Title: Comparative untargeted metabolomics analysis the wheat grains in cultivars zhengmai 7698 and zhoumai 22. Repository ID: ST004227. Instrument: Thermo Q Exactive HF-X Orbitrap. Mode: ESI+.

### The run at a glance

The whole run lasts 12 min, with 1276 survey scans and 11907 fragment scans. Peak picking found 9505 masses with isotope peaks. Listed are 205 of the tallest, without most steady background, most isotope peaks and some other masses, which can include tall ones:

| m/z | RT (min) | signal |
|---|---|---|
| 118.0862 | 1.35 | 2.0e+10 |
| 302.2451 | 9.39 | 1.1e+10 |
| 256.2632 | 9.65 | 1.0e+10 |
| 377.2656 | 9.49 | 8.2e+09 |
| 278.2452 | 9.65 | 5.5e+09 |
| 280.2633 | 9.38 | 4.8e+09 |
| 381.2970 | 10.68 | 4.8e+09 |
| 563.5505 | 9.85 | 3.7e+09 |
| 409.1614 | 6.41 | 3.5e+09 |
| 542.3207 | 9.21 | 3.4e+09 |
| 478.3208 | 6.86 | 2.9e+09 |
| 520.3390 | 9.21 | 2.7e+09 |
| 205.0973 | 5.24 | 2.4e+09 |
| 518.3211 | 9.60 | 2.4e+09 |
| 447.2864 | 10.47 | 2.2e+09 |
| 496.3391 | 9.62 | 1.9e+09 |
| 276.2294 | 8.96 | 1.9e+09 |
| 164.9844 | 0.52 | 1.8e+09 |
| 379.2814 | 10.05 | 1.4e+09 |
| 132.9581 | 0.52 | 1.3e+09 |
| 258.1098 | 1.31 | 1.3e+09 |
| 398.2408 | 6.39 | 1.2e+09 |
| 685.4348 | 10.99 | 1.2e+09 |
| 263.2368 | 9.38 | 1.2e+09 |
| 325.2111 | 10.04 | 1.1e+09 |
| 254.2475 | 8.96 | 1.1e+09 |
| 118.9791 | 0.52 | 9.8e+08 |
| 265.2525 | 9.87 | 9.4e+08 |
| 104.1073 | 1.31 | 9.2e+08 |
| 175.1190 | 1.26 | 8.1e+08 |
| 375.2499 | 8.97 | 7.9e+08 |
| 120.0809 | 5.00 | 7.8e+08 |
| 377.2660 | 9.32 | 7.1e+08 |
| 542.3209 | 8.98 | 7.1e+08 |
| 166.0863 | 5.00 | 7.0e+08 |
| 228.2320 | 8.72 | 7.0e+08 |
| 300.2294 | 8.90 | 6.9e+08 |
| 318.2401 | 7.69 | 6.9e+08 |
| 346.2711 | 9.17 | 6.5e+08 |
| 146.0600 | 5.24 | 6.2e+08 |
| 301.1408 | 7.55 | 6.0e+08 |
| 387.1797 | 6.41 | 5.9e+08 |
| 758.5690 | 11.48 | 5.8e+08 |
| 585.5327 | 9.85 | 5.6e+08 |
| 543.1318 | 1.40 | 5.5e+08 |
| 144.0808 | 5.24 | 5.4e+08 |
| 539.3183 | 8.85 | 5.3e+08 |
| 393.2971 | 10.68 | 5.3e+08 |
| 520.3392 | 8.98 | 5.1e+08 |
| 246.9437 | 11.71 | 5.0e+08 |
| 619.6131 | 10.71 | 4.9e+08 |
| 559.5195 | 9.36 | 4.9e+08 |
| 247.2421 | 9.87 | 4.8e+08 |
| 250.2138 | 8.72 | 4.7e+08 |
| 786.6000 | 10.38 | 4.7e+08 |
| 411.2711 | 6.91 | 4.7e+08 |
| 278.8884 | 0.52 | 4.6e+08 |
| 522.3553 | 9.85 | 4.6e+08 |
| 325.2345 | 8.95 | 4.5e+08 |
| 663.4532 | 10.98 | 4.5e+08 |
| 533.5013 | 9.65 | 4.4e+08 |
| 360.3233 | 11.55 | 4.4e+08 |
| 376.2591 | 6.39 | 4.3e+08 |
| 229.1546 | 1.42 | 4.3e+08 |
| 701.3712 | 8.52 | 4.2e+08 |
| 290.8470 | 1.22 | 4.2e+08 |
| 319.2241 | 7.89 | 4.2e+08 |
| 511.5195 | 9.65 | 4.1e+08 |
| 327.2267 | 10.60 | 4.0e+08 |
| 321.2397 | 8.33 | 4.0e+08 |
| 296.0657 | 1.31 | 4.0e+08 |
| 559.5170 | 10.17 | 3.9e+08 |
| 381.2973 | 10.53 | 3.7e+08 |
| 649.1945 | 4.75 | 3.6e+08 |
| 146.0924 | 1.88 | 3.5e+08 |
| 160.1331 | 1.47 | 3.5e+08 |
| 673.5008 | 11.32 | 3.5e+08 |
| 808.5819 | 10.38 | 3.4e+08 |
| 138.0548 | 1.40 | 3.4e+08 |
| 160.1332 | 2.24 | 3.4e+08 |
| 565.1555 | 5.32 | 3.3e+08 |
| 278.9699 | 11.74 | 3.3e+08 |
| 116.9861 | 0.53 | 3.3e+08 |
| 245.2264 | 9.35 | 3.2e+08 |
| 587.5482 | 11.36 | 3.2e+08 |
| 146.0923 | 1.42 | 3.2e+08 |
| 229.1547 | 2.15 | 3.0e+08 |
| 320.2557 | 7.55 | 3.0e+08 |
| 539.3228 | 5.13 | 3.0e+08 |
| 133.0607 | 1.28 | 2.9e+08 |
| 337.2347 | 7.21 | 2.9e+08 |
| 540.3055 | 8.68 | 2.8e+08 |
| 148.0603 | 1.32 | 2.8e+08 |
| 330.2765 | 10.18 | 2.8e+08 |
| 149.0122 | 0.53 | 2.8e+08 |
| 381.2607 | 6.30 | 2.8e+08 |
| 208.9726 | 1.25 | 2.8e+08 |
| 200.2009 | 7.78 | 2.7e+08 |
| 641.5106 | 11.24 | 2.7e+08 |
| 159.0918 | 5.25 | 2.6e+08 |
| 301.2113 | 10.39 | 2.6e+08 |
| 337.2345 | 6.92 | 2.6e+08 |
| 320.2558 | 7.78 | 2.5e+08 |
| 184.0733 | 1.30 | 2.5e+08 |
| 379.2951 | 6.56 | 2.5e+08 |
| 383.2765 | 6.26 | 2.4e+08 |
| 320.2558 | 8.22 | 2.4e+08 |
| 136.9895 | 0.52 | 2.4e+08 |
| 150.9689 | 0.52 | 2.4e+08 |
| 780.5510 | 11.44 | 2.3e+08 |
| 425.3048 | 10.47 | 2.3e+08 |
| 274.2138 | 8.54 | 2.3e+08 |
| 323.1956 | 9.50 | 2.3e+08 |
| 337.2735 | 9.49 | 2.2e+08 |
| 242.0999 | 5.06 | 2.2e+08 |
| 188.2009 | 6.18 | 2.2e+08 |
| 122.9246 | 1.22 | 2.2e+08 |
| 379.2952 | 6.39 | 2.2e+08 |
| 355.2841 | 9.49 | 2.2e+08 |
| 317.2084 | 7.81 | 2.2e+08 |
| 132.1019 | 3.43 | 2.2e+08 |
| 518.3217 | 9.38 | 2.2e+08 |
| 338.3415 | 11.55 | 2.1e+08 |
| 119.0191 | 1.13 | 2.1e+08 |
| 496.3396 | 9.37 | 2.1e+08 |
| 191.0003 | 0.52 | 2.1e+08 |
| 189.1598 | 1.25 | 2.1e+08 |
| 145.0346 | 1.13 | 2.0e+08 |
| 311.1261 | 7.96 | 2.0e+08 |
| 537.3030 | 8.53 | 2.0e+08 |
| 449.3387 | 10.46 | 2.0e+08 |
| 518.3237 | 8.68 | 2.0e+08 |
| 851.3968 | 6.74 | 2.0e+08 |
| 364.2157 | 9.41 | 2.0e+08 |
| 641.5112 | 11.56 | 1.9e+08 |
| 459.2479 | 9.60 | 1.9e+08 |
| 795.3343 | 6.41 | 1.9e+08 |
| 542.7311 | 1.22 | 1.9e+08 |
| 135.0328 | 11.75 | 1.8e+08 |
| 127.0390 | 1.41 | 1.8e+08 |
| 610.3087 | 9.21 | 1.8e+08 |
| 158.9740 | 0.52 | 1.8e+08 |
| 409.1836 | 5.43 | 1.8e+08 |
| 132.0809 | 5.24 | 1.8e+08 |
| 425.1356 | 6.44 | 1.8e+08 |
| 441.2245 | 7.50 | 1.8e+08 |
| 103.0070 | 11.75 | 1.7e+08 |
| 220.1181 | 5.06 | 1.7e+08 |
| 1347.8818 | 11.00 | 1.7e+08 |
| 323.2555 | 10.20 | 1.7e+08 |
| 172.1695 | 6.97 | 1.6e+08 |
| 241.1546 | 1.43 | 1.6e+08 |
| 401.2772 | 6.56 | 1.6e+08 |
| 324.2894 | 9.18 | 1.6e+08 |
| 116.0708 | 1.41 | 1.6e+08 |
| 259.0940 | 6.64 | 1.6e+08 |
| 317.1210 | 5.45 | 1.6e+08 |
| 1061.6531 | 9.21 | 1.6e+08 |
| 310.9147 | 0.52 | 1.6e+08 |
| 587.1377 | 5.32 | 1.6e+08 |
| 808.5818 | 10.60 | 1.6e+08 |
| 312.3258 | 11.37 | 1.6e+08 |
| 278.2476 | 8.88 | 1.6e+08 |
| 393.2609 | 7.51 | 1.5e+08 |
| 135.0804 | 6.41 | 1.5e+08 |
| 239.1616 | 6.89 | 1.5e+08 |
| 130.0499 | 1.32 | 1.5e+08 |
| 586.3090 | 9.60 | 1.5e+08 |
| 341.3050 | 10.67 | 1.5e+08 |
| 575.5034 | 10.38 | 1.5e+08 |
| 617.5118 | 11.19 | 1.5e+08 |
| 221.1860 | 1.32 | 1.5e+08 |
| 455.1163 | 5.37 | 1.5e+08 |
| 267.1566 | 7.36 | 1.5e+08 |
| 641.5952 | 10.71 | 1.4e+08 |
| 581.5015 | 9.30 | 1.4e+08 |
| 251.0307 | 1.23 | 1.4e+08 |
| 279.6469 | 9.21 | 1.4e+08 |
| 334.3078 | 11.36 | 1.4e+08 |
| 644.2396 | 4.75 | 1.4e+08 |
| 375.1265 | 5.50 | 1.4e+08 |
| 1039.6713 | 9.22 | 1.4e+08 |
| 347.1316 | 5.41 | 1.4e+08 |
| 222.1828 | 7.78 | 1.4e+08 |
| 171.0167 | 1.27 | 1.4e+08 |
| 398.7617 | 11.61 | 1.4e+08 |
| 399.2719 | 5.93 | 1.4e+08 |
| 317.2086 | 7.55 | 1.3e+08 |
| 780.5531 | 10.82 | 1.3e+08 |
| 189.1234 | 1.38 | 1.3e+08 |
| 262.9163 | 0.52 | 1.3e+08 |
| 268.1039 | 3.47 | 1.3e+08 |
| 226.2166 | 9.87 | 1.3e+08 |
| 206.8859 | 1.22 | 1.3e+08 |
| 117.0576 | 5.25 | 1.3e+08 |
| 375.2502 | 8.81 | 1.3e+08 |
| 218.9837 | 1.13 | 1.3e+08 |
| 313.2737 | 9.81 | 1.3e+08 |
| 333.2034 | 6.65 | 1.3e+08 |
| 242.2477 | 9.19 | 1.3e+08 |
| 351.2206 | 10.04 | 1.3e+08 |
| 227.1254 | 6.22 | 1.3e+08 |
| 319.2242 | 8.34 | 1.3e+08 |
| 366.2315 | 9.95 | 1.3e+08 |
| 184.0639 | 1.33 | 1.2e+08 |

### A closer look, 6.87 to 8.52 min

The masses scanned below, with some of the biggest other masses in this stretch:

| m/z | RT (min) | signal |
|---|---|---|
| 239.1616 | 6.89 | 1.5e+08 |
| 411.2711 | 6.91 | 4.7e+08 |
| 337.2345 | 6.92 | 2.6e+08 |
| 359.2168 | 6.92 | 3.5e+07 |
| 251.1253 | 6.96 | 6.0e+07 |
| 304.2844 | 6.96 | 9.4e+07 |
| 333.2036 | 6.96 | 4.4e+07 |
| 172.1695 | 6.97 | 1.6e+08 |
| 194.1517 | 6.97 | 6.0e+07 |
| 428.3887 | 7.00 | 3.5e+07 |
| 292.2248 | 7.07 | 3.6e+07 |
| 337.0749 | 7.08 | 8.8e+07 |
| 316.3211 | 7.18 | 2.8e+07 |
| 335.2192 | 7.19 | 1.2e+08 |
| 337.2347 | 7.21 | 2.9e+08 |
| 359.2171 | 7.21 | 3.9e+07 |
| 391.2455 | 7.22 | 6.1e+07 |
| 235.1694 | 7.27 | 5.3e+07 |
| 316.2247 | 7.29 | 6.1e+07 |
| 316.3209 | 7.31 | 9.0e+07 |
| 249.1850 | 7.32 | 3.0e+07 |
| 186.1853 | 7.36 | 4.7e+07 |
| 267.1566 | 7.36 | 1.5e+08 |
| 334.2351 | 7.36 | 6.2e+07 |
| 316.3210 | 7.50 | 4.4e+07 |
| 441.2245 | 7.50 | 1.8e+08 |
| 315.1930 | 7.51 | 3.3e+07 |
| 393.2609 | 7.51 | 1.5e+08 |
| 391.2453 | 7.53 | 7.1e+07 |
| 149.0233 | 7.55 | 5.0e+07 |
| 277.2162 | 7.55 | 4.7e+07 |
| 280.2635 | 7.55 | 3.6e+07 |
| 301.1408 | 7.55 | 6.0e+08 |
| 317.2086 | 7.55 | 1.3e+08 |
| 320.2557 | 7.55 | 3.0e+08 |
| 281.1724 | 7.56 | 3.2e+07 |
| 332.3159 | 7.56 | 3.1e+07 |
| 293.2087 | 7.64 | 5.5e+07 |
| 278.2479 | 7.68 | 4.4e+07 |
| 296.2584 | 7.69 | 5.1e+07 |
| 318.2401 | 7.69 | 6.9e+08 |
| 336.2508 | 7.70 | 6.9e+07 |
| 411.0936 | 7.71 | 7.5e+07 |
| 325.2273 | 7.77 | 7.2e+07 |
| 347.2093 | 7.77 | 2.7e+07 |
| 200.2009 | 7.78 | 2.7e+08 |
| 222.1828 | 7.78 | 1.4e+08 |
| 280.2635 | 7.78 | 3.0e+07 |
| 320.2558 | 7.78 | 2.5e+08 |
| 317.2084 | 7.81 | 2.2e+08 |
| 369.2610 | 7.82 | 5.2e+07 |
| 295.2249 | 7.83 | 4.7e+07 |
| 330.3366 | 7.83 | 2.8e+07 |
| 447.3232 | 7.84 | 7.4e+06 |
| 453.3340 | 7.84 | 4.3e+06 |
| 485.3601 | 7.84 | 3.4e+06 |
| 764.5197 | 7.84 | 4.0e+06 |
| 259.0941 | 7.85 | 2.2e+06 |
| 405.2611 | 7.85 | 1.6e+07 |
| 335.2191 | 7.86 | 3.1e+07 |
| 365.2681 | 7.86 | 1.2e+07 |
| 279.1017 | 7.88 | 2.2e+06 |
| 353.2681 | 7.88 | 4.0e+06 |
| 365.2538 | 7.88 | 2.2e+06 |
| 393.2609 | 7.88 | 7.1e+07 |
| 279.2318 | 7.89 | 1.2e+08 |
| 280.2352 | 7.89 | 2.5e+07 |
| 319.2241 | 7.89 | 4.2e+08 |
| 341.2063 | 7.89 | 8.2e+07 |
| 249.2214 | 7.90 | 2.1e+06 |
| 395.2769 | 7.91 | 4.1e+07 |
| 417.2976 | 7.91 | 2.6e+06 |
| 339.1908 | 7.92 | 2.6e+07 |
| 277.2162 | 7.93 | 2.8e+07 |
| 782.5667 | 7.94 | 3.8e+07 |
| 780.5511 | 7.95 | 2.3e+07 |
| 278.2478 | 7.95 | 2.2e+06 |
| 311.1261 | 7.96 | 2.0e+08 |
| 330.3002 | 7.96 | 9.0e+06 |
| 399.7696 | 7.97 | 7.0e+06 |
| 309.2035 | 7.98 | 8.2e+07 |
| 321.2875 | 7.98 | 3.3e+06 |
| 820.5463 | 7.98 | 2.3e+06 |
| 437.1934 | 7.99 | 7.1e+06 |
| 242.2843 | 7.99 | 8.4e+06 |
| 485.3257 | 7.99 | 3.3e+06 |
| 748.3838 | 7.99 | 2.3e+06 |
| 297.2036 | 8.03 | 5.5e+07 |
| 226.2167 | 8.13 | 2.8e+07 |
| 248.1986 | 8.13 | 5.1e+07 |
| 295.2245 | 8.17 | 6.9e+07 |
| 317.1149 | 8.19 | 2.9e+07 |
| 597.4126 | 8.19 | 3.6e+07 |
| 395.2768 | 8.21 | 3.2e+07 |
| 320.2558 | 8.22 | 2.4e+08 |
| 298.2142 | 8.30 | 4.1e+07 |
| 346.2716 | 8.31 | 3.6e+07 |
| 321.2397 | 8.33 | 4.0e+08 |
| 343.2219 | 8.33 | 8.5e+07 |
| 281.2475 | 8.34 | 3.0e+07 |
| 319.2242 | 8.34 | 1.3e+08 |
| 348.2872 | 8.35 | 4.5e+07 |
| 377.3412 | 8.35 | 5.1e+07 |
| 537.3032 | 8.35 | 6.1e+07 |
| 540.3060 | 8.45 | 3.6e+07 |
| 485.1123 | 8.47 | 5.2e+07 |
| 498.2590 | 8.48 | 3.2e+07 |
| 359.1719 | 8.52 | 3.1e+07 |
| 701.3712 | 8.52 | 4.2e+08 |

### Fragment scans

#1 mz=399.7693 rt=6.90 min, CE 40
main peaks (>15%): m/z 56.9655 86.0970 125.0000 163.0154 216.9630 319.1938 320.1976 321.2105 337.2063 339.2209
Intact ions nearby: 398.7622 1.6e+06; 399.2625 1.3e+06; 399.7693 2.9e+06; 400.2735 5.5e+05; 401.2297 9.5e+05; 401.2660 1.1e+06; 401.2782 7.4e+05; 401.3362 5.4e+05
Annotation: By mass alone: 86.0970 C5H12N+.

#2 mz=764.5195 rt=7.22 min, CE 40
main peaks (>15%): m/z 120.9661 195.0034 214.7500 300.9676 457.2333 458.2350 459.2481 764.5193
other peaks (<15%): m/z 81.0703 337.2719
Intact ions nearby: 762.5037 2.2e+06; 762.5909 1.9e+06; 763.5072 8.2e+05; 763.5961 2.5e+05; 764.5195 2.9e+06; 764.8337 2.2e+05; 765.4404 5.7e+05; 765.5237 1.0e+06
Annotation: By mass alone: 81.0703 C6H9+.

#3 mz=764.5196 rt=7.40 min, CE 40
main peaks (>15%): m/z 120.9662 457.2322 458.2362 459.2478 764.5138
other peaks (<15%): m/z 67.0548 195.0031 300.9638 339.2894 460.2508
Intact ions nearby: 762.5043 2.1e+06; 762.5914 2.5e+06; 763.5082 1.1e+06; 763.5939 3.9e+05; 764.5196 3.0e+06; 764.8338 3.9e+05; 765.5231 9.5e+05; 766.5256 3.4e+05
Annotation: By mass alone: 67.0548 C5H7+.

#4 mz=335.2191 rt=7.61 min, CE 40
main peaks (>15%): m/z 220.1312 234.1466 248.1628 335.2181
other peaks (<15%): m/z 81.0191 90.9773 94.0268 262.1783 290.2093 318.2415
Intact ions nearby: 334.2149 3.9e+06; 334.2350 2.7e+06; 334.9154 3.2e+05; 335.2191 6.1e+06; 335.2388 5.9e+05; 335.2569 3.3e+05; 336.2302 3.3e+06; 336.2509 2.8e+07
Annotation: Candidate ion formulas, none certain: C15H31N2O6+, score 0.43.

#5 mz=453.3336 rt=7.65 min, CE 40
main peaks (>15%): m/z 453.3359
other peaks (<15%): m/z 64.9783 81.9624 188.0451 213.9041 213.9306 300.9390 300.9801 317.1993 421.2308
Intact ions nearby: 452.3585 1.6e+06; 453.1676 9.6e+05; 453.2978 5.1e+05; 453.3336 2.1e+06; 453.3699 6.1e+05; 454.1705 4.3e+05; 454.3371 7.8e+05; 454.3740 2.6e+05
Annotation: Unassigned. The spectrum may be mixed.

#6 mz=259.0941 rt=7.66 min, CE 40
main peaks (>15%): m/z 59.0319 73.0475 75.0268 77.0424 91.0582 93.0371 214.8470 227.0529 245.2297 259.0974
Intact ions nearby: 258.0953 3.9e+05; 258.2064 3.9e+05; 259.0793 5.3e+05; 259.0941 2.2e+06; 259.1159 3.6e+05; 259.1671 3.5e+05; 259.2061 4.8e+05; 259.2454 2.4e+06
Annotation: Not annotated. The spectrum may be mixed.

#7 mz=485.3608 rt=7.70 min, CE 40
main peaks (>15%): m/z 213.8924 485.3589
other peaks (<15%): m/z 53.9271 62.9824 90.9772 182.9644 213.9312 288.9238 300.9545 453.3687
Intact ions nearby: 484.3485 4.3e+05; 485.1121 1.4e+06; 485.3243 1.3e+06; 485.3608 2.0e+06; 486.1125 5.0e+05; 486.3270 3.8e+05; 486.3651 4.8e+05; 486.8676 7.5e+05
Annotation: Not annotated. The spectrum may be mixed.

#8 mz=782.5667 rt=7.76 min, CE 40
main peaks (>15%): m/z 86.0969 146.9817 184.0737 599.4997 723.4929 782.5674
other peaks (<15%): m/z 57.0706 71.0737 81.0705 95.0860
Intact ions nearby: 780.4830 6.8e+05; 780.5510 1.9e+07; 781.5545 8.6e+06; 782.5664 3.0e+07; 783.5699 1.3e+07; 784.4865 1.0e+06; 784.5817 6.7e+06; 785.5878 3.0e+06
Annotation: Tentative composition C42H82NNaO8P+. Likely class: Glycerophospholipids.
Peaks:
  57.0706 C4H9+
  81.0705 C6H9+
  86.0969 C5H12N+
  95.0860 C7H11+
  146.9817 C2H5NaO4P+
  723.4929 C39H73NaO8P+ loss of C3H9N
  782.5674 precursor

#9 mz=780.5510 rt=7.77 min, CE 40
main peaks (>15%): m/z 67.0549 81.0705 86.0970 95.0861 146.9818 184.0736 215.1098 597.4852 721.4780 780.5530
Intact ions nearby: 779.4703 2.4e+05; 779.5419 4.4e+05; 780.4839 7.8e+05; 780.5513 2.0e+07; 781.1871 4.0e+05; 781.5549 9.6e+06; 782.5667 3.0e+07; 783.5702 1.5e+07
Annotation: Ion formula C42H80NNaO8P+; adduct and structure open. Likely class: Glycerophospholipids.
Peaks:
  67.0549 C5H7+
  81.0705 C6H9+
  86.0970 C5H12N+
  95.0861 C7H11+
  146.9818 C2H5NaO4P+
  721.4780 C39H71NaO8P+ loss of C3H9N
  780.5530 precursor

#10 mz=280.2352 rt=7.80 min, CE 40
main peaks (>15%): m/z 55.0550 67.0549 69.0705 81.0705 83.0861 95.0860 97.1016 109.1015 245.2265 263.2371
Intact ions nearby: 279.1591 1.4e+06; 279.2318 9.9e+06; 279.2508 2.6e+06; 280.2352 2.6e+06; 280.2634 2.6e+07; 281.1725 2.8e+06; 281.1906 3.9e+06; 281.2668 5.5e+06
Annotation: Ion formula C18H31O2+; adduct and structure open. Likely class: Fatty Acyls. The selected precursor is its M+1 isotope peak. The spectrum may be mixed.

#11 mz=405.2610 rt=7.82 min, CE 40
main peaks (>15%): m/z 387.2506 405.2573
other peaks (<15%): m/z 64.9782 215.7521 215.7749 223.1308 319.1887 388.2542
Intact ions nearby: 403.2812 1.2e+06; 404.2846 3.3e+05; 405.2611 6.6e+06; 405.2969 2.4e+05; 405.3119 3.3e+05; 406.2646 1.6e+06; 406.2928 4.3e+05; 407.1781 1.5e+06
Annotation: Likely formula C22H38O5 ([M+Na]+, ion C22H38NaO5+). Likely class: Fatty Acyls.
Peaks:
  387.2506 C22H36NaO4+ loss of H2O

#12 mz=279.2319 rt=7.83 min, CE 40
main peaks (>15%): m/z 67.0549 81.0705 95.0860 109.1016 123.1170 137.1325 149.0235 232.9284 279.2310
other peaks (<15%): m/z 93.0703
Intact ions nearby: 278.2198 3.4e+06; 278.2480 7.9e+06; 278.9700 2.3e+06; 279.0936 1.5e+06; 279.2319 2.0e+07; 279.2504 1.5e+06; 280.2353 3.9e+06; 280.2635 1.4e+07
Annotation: Ion formula C18H31O2+; adduct and structure open. Likely class: Fatty Acyls. Possibly formed in the source.
Peaks:
  67.0549 C5H7+
  81.0705 C6H9+
  93.0703 C7H9+
  95.0860 C7H11+
  109.1016 C8H13+
  123.1170 C9H15+
  137.1325 C10H17+
  279.2310 precursor

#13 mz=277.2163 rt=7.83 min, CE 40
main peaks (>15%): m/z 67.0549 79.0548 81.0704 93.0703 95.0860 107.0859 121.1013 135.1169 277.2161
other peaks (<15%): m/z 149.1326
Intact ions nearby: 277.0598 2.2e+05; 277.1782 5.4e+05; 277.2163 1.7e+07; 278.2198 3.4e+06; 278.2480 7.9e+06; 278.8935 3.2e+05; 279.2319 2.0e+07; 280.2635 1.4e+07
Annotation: Ion formula C18H29O2+; adduct and structure open. Possibly formed in the source.
Peaks:
  67.0549 C5H7+
  79.0548 C6H7+
  81.0704 C6H9+
  93.0703 C7H9+
  95.0860 C7H11+
  107.0859 C8H11+
  121.1013 C9H13+
  135.1169 C10H15+
  149.1326 C11H17+
  277.2161 precursor

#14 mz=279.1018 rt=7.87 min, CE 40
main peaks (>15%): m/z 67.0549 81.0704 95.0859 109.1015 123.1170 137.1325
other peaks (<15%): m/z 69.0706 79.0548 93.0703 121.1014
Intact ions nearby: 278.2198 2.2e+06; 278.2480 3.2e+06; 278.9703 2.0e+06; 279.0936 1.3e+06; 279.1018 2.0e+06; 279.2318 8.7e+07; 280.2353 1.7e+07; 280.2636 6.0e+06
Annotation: Tentative composition C18H15O3+.
Peaks:
  67.0549 C5H7+
  79.0548 C6H7+
  81.0704 C6H9+
  93.0703 C7H9+

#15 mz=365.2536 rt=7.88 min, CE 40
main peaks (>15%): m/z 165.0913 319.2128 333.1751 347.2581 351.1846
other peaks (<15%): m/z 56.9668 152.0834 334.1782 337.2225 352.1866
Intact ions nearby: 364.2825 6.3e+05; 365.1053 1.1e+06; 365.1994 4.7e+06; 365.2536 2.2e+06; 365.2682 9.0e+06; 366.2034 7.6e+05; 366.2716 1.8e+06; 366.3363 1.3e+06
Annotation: Unassigned. The spectrum may be mixed.

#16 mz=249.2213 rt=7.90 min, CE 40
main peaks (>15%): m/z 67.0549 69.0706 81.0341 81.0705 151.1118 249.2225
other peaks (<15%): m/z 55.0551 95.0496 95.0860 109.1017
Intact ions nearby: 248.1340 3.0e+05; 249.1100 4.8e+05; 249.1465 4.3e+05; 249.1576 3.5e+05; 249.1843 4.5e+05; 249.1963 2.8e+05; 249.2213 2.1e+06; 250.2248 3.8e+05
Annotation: Ion formula C17H29O+; adduct and structure open.
Peaks:
  55.0551 C4H7+
  67.0549 C5H7+
  69.0706 C5H9+
  81.0341 C5H5O+
  81.0705 C6H9+
  95.0496 C6H7O+
  95.0860 C7H11+
  109.1017 C8H13+
  151.1118 C10H15O+ loss of C7H14
  249.2225 precursor

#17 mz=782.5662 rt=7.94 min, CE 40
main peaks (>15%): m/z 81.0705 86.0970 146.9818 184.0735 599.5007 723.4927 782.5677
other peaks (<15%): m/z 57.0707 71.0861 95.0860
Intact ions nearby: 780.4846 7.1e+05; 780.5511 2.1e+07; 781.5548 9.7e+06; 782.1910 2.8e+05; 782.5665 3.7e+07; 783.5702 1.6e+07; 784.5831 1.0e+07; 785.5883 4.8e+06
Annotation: Tentative composition C42H82NNaO8P+. Likely class: Glycerophospholipids.
Peaks:
  57.0707 C4H9+
  71.0861 C5H11+
  81.0705 C6H9+
  86.0970 C5H12N+
  95.0860 C7H11+
  146.9818 C2H5NaO4P+
  599.5007 C37H68NaO4+
  723.4927 C39H73NaO8P+ loss of C3H9N
  782.5677 precursor

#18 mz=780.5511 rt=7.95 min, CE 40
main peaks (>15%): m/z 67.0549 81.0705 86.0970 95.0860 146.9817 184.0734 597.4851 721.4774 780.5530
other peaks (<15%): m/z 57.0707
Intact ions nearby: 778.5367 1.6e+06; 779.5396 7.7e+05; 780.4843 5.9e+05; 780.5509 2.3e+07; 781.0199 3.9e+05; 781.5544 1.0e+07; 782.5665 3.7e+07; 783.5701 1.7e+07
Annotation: Ion formula C42H80NNaO8P+; adduct and structure open. Likely class: Glycerophospholipids.
Peaks:
  57.0707 C4H9+
  67.0549 C5H7+
  81.0705 C6H9+
  86.0970 C5H12N+
  95.0860 C7H11+
  146.9817 C2H5NaO4P+
  721.4774 C39H71NaO8P+ loss of C3H9N
  780.5530 precursor

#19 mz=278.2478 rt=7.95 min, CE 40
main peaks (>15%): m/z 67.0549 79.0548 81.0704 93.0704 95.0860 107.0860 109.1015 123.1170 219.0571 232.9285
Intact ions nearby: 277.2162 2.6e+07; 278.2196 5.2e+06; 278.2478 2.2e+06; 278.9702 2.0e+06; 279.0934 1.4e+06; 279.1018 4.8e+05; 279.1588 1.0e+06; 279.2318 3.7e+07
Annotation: Ion formula C18H32NO+; adduct and structure open.
Peaks:
  67.0549 C5H7+
  79.0548 C6H7+
  81.0704 C6H9+
  93.0704 C7H9+
  95.0860 C7H11+
  107.0860 C8H11+
  109.1015 C8H13+
  123.1170 C9H15+

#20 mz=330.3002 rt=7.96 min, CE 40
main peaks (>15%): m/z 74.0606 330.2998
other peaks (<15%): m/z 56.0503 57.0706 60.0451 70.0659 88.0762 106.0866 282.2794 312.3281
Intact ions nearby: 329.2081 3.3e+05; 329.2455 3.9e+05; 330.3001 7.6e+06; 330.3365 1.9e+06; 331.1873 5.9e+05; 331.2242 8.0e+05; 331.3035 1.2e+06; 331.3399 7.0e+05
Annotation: Ion formula C19H40NO3+; adduct and structure open.
Peaks:
  56.0503 C3H6N+
  60.0451 C2H6NO+
  74.0606 C3H8NO+
  88.0762 C4H10NO+
  330.2998 precursor

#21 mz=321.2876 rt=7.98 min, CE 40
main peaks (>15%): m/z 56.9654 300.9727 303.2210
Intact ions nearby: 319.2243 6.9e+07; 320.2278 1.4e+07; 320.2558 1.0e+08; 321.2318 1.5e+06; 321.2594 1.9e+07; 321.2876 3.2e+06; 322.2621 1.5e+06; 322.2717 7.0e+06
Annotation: Ion formula C18H38N2NaO+; adduct and structure open. This ion alone may not settle the call. The spectrum may be mixed.

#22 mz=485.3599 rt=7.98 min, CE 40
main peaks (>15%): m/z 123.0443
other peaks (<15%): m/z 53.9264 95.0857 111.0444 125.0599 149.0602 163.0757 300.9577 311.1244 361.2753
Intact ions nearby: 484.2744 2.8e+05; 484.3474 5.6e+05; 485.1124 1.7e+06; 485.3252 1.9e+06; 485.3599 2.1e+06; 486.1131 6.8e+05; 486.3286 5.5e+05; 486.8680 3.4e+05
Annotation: Candidate ion formulas, none certain: C29H50NaO4+, score 0.09. By mass alone: 125.0599 C7H9O2+, 123.0443 C7H7O2+. The spectrum may be mixed.

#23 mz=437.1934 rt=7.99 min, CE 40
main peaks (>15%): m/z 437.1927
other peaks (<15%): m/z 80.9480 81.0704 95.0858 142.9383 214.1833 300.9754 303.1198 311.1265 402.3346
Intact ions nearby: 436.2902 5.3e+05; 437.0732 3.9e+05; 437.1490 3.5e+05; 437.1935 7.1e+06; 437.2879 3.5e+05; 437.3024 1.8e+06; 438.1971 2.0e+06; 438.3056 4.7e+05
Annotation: Tentative composition C24H30NaO6+.

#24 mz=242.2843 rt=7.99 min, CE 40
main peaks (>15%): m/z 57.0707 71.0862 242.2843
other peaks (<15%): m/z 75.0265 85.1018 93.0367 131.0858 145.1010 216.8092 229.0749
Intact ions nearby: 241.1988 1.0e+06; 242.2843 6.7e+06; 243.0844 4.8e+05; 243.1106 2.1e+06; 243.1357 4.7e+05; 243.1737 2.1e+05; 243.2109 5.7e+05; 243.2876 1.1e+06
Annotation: Ion formula C16H36N+; adduct and structure open. Likely class: Organonitrogen compounds.
Peaks:
  57.0707 C4H9+
  71.0862 C5H11+
  85.1018 C6H13+
  242.2843 precursor

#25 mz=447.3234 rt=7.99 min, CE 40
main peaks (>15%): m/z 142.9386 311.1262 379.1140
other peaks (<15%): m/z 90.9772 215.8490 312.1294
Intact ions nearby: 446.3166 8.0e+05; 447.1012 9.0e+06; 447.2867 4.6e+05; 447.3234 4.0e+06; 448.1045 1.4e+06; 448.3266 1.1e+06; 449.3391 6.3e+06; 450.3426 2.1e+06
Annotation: Tentative composition C29H44NaO2+. This ion alone may not settle the call. Much of the strong signal is not assigned to this ion. The spectrum may be mixed.

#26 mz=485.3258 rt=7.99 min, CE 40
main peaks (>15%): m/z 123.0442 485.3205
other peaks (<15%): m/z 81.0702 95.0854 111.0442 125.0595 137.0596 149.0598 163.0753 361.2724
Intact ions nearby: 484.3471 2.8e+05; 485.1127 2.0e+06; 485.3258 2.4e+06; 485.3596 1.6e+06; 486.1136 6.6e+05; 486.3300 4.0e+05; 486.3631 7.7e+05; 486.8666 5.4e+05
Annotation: Candidate ion formulas, none certain: C30H45O5+, score 0.81. Top candidate: [M+H]+ of C30H44O5. If C30H45O5+: assigned product ions: 163.0753 C10H11O2+, 149.0598 C9H9O2+, 137.0596 C8H9O2+, 125.0595 C7H9O2+, 123.0442 C7H7O2+. The spectrum may be mixed.

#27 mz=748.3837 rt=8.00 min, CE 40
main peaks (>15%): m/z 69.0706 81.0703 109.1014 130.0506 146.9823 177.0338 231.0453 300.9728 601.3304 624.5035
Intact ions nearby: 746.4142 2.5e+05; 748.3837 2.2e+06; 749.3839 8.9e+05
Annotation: Ion C37H53F3N7O4S+; neutral C37H52F3N7O4S, RDBE 14; structure open.
Peaks:
  69.0706 C5H9+
  81.0703 C6H9+
  109.1014 C8H13+
  130.0506 C5H8NO3+
  146.9823 C4HF2N2S+

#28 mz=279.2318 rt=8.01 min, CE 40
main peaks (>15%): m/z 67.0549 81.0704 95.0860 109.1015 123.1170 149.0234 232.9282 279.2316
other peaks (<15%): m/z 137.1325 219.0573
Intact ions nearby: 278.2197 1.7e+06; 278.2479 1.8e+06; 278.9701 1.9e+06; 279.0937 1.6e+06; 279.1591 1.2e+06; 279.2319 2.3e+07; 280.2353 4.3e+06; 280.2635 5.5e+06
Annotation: Ion formula C18H31O2+; adduct and structure open. Likely class: Fatty Acyls.
Peaks:
  67.0549 C5H7+
  81.0704 C6H9+
  95.0860 C7H11+
  109.1015 C8H13+
  123.1170 C9H15+
  137.1325 C10H17+
  279.2316 precursor

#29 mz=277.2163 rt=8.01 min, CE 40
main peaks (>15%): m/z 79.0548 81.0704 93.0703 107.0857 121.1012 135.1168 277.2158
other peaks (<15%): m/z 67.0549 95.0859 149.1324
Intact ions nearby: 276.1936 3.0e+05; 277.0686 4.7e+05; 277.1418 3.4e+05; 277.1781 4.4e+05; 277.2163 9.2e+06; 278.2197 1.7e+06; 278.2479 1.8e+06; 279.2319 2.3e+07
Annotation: Ion formula C18H29O2+; adduct and structure open.
Peaks:
  67.0549 C5H7+
  79.0548 C6H7+
  81.0704 C6H9+
  93.0703 C7H9+
  95.0859 C7H11+
  107.0857 C8H11+
  121.1012 C9H13+
  135.1168 C10H15+
  149.1324 C11H17+
  277.2158 precursor

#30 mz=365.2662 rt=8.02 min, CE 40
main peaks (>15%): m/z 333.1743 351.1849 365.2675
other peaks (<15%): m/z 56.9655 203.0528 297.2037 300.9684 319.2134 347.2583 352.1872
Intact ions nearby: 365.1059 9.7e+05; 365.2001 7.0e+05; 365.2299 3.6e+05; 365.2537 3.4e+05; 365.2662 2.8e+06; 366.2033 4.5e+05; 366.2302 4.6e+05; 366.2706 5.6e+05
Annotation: Tentative composition C20H38NaO4+. The call may need more than this one scan.

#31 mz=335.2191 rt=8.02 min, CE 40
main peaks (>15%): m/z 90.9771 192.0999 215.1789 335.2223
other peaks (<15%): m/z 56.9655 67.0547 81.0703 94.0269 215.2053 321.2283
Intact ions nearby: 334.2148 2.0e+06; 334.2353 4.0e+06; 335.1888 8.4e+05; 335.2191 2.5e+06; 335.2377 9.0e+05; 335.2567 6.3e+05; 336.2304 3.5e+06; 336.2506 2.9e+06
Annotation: By mass alone: 81.0703 C6H9+, 67.0547 C5H7+. The spectrum may be mixed.

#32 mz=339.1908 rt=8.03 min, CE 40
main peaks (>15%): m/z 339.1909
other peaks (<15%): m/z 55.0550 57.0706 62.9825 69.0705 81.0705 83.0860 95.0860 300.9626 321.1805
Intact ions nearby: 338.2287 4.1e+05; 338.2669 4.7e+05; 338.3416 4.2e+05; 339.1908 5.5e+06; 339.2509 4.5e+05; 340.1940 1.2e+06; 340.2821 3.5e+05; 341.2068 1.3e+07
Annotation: Neutral losses: H2O to 321.1805. By mass alone: 95.0860 C7H11+, 83.0860 C6H11+, 81.0705 C6H9+, 69.0705 C5H9+, 57.0706 C4H9+, 55.0550 C4H7+.

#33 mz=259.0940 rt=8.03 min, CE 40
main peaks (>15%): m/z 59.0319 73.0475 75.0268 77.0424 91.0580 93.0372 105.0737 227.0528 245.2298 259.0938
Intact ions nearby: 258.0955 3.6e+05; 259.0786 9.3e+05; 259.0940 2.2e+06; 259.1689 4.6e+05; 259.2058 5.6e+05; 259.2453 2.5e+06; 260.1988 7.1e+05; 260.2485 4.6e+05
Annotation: Unassigned. The spectrum may be mixed.

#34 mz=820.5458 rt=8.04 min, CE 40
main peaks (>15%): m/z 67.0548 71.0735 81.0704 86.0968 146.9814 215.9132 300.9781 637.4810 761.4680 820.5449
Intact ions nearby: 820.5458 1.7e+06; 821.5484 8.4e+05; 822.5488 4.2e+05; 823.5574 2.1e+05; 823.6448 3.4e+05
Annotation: Tentative composition C44H80NNaO9P+.
Peaks:
  67.0548 C5H7+
  81.0704 C6H9+
  86.0968 C5H12N+
  146.9814 C2H5NaO4P+
  820.5449 precursor

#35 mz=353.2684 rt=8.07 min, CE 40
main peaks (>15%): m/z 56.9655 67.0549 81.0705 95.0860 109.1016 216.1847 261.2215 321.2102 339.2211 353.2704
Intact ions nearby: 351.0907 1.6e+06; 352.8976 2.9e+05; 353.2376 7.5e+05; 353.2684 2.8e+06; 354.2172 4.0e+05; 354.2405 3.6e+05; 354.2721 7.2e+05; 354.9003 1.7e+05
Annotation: Tentative composition C21H37O4+.

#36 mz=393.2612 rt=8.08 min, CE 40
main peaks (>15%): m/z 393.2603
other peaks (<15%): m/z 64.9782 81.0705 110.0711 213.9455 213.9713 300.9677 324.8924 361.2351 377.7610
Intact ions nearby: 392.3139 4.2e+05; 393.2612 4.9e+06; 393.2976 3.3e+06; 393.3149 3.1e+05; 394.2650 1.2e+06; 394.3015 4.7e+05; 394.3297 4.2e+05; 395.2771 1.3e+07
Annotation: Neutral losses: CH4O to 361.2351. By mass alone: 110.0711 C5H8N3+, 81.0705 C6H9+.

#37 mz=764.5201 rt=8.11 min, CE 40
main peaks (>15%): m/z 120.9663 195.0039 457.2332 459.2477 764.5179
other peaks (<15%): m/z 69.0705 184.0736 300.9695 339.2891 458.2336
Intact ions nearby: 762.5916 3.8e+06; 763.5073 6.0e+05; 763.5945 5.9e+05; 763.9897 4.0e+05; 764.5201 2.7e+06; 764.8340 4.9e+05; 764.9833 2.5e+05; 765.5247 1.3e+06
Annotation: By mass alone: 69.0705 C5H9+.

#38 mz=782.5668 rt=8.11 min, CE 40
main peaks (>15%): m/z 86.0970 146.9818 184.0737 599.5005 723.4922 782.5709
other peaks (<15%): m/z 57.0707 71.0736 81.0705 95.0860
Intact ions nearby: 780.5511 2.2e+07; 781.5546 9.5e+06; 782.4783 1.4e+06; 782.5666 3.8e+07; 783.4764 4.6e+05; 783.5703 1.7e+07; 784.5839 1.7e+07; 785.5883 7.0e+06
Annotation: Tentative composition C42H82NNaO8P+. Likely class: Glycerophospholipids.
Peaks:
  57.0707 C4H9+
  81.0705 C6H9+
  86.0970 C5H12N+
  95.0860 C7H11+
  146.9818 C2H5NaO4P+
  599.5005 C37H68NaO4+
  723.4922 C39H73NaO8P+ loss of C3H9N
  782.5709 precursor

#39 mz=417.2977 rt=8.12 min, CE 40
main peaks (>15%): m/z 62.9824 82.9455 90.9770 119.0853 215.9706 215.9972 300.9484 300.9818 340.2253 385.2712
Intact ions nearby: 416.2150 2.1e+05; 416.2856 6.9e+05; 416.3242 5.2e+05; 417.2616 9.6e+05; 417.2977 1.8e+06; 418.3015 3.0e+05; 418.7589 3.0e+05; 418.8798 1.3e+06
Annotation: Neutral losses: CH4O to 385.2712. By mass alone: 119.0853 C9H11+.

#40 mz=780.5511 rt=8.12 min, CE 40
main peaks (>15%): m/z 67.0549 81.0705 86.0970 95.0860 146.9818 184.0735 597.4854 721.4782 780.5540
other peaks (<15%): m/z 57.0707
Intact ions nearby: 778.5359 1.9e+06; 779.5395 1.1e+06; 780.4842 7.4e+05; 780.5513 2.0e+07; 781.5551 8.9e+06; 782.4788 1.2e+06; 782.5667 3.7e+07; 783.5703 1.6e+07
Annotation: Ion formula C42H80NNaO8P+; adduct and structure open. Likely class: Glycerophospholipids.
Peaks:
  57.0707 C4H9+
  67.0549 C5H7+
  81.0705 C6H9+
  86.0970 C5H12N+
  95.0860 C7H11+
  146.9818 C2H5NaO4P+
  721.4782 C39H71NaO8P+ loss of C3H9N
  780.5540 precursor

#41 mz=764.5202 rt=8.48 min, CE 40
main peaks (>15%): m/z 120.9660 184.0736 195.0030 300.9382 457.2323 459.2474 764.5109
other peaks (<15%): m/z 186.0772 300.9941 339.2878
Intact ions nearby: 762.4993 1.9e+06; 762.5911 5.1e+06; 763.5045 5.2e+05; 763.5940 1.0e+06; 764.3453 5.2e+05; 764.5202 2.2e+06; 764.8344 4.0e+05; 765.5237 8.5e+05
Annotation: Unassigned.

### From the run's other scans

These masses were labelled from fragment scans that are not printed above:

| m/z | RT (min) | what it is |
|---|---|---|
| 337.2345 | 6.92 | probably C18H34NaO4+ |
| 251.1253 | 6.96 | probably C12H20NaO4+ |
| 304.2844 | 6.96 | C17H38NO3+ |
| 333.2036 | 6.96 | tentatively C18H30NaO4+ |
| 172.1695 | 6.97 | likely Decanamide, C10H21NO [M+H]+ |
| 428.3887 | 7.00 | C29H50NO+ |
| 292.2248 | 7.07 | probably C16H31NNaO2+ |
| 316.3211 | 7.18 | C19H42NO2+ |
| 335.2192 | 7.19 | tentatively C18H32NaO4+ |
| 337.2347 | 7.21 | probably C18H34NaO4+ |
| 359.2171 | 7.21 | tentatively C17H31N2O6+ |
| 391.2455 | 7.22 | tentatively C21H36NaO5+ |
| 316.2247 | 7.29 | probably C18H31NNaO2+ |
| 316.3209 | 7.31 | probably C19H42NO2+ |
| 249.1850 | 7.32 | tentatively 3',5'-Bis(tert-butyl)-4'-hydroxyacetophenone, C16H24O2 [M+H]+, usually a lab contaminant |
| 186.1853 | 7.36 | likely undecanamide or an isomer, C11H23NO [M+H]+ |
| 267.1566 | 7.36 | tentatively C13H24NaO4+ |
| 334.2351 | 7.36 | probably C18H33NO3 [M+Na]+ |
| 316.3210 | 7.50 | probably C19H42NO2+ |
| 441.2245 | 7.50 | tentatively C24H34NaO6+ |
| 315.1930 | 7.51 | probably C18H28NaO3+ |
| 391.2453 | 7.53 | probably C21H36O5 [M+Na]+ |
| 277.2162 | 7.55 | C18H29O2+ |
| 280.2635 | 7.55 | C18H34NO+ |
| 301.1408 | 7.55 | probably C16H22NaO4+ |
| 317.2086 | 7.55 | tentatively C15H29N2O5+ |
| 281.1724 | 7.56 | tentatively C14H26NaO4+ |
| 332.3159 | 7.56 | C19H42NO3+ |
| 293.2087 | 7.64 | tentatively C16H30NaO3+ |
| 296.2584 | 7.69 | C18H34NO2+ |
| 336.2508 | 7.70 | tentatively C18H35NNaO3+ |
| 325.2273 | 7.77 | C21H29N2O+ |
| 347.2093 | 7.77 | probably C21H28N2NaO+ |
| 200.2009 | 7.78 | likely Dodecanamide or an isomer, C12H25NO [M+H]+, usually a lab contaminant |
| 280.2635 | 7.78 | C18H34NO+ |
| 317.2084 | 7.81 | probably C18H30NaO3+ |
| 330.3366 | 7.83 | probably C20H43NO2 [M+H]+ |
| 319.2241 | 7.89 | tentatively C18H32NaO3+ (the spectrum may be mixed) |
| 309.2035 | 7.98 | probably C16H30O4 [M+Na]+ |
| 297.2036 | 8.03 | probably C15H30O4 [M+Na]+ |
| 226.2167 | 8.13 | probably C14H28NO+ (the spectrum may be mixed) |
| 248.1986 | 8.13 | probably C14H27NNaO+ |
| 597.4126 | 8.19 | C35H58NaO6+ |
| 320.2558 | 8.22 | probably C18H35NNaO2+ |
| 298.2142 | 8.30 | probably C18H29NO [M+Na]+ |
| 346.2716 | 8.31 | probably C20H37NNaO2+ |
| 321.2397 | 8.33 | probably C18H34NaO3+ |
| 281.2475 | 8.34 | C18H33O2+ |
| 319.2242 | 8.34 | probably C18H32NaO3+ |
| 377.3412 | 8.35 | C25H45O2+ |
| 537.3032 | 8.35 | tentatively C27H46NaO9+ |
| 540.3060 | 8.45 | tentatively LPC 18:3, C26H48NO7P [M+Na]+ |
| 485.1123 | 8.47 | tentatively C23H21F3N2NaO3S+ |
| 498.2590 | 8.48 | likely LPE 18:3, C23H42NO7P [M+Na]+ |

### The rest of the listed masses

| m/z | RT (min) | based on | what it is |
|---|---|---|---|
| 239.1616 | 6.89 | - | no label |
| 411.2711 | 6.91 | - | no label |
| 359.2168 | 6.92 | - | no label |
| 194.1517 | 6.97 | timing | probably [M+Na]+ of the molecule that gives 172.1695 (likely Decanamide) |
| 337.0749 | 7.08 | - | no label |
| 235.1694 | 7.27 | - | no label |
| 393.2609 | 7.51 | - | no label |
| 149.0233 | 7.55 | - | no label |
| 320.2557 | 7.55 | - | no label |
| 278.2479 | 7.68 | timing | probably [M+H-H2O]+ of the molecule that gives 296.2584 (C18H33NO2) |
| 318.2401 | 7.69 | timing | probably [M+Na]+ of the molecule that gives 296.2584 (C18H33NO2) |
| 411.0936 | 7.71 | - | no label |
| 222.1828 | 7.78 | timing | probably [M+Na]+ of the molecule that gives 200.2009 (likely Dodecanamide or an isomer), usually a lab contaminant |
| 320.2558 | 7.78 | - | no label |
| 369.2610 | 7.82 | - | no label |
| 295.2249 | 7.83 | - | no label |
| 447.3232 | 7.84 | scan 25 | tentatively C29H44NaO2+ (the spectrum may be mixed) |
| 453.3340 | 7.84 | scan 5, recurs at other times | no label (perhaps background, or a peak's tail) |
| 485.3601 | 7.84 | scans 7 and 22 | no label |
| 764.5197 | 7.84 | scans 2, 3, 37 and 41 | no label |
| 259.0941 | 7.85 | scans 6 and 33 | no label |
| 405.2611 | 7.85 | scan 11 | probably C22H38O5 [M+Na]+ |
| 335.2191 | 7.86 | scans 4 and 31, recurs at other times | no label (perhaps background, or a peak's tail) |
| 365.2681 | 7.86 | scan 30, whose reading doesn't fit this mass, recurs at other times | no label (perhaps background, or a peak's tail) |
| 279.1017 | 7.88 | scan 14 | tentatively C18H15O3+ |
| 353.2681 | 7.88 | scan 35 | tentatively C21H37O4+ |
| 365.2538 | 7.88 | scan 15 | no label |
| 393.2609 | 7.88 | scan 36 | no label |
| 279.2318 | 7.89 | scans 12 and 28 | C18H31O2+ |
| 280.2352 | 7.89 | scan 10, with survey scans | probably an isotope peak of 279.2318 |
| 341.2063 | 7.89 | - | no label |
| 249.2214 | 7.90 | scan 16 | C17H29O+ |
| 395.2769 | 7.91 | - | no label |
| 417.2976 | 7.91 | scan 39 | no label |
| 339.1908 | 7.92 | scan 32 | no label |
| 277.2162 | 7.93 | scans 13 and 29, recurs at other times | C18H29O2+ (perhaps background, or a peak's tail) |
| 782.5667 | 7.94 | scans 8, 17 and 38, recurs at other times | tentatively C42H82NNaO8P+ (perhaps background, or a peak's tail) |
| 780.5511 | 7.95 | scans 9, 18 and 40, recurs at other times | C42H80NNaO8P+ (perhaps background, or a peak's tail) |
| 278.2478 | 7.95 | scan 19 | C18H32NO+ |
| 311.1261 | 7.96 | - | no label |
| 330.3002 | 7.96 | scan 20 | C19H40NO3+ |
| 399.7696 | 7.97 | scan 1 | no label |
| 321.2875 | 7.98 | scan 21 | probably C18H38N2NaO+ (the spectrum may be mixed) |
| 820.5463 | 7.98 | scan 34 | tentatively C44H80NNaO9P+ |
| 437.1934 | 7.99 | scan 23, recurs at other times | tentatively C24H30NaO6+ (perhaps background, or a peak's tail) |
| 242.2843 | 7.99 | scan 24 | C16H36N+ |
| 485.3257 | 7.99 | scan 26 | no label |
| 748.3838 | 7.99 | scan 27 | C37H53F3N7O4S+ |
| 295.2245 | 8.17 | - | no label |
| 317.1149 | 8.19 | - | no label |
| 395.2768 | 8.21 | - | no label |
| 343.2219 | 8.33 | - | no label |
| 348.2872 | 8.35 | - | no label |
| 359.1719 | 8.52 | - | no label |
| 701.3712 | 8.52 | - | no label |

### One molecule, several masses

- At 6.97 min, 2 masses probably come from one molecule, likely Decanamide (C10H21NO): 172.1695 [M+H]+ and 194.1517 [M+Na]+.
- At 7.69 min, 3 masses probably come from one molecule, C18H33NO2: 296.2584 [M+H]+, 318.2401 [M+Na]+ and 278.2479 [M+H-H2O]+.
- At 7.78 min, 2 masses probably come from one molecule, likely Dodecanamide or an isomer (C12H25NO), usually a lab contaminant: 200.2009 [M+H]+ and 222.1828 [M+Na]+.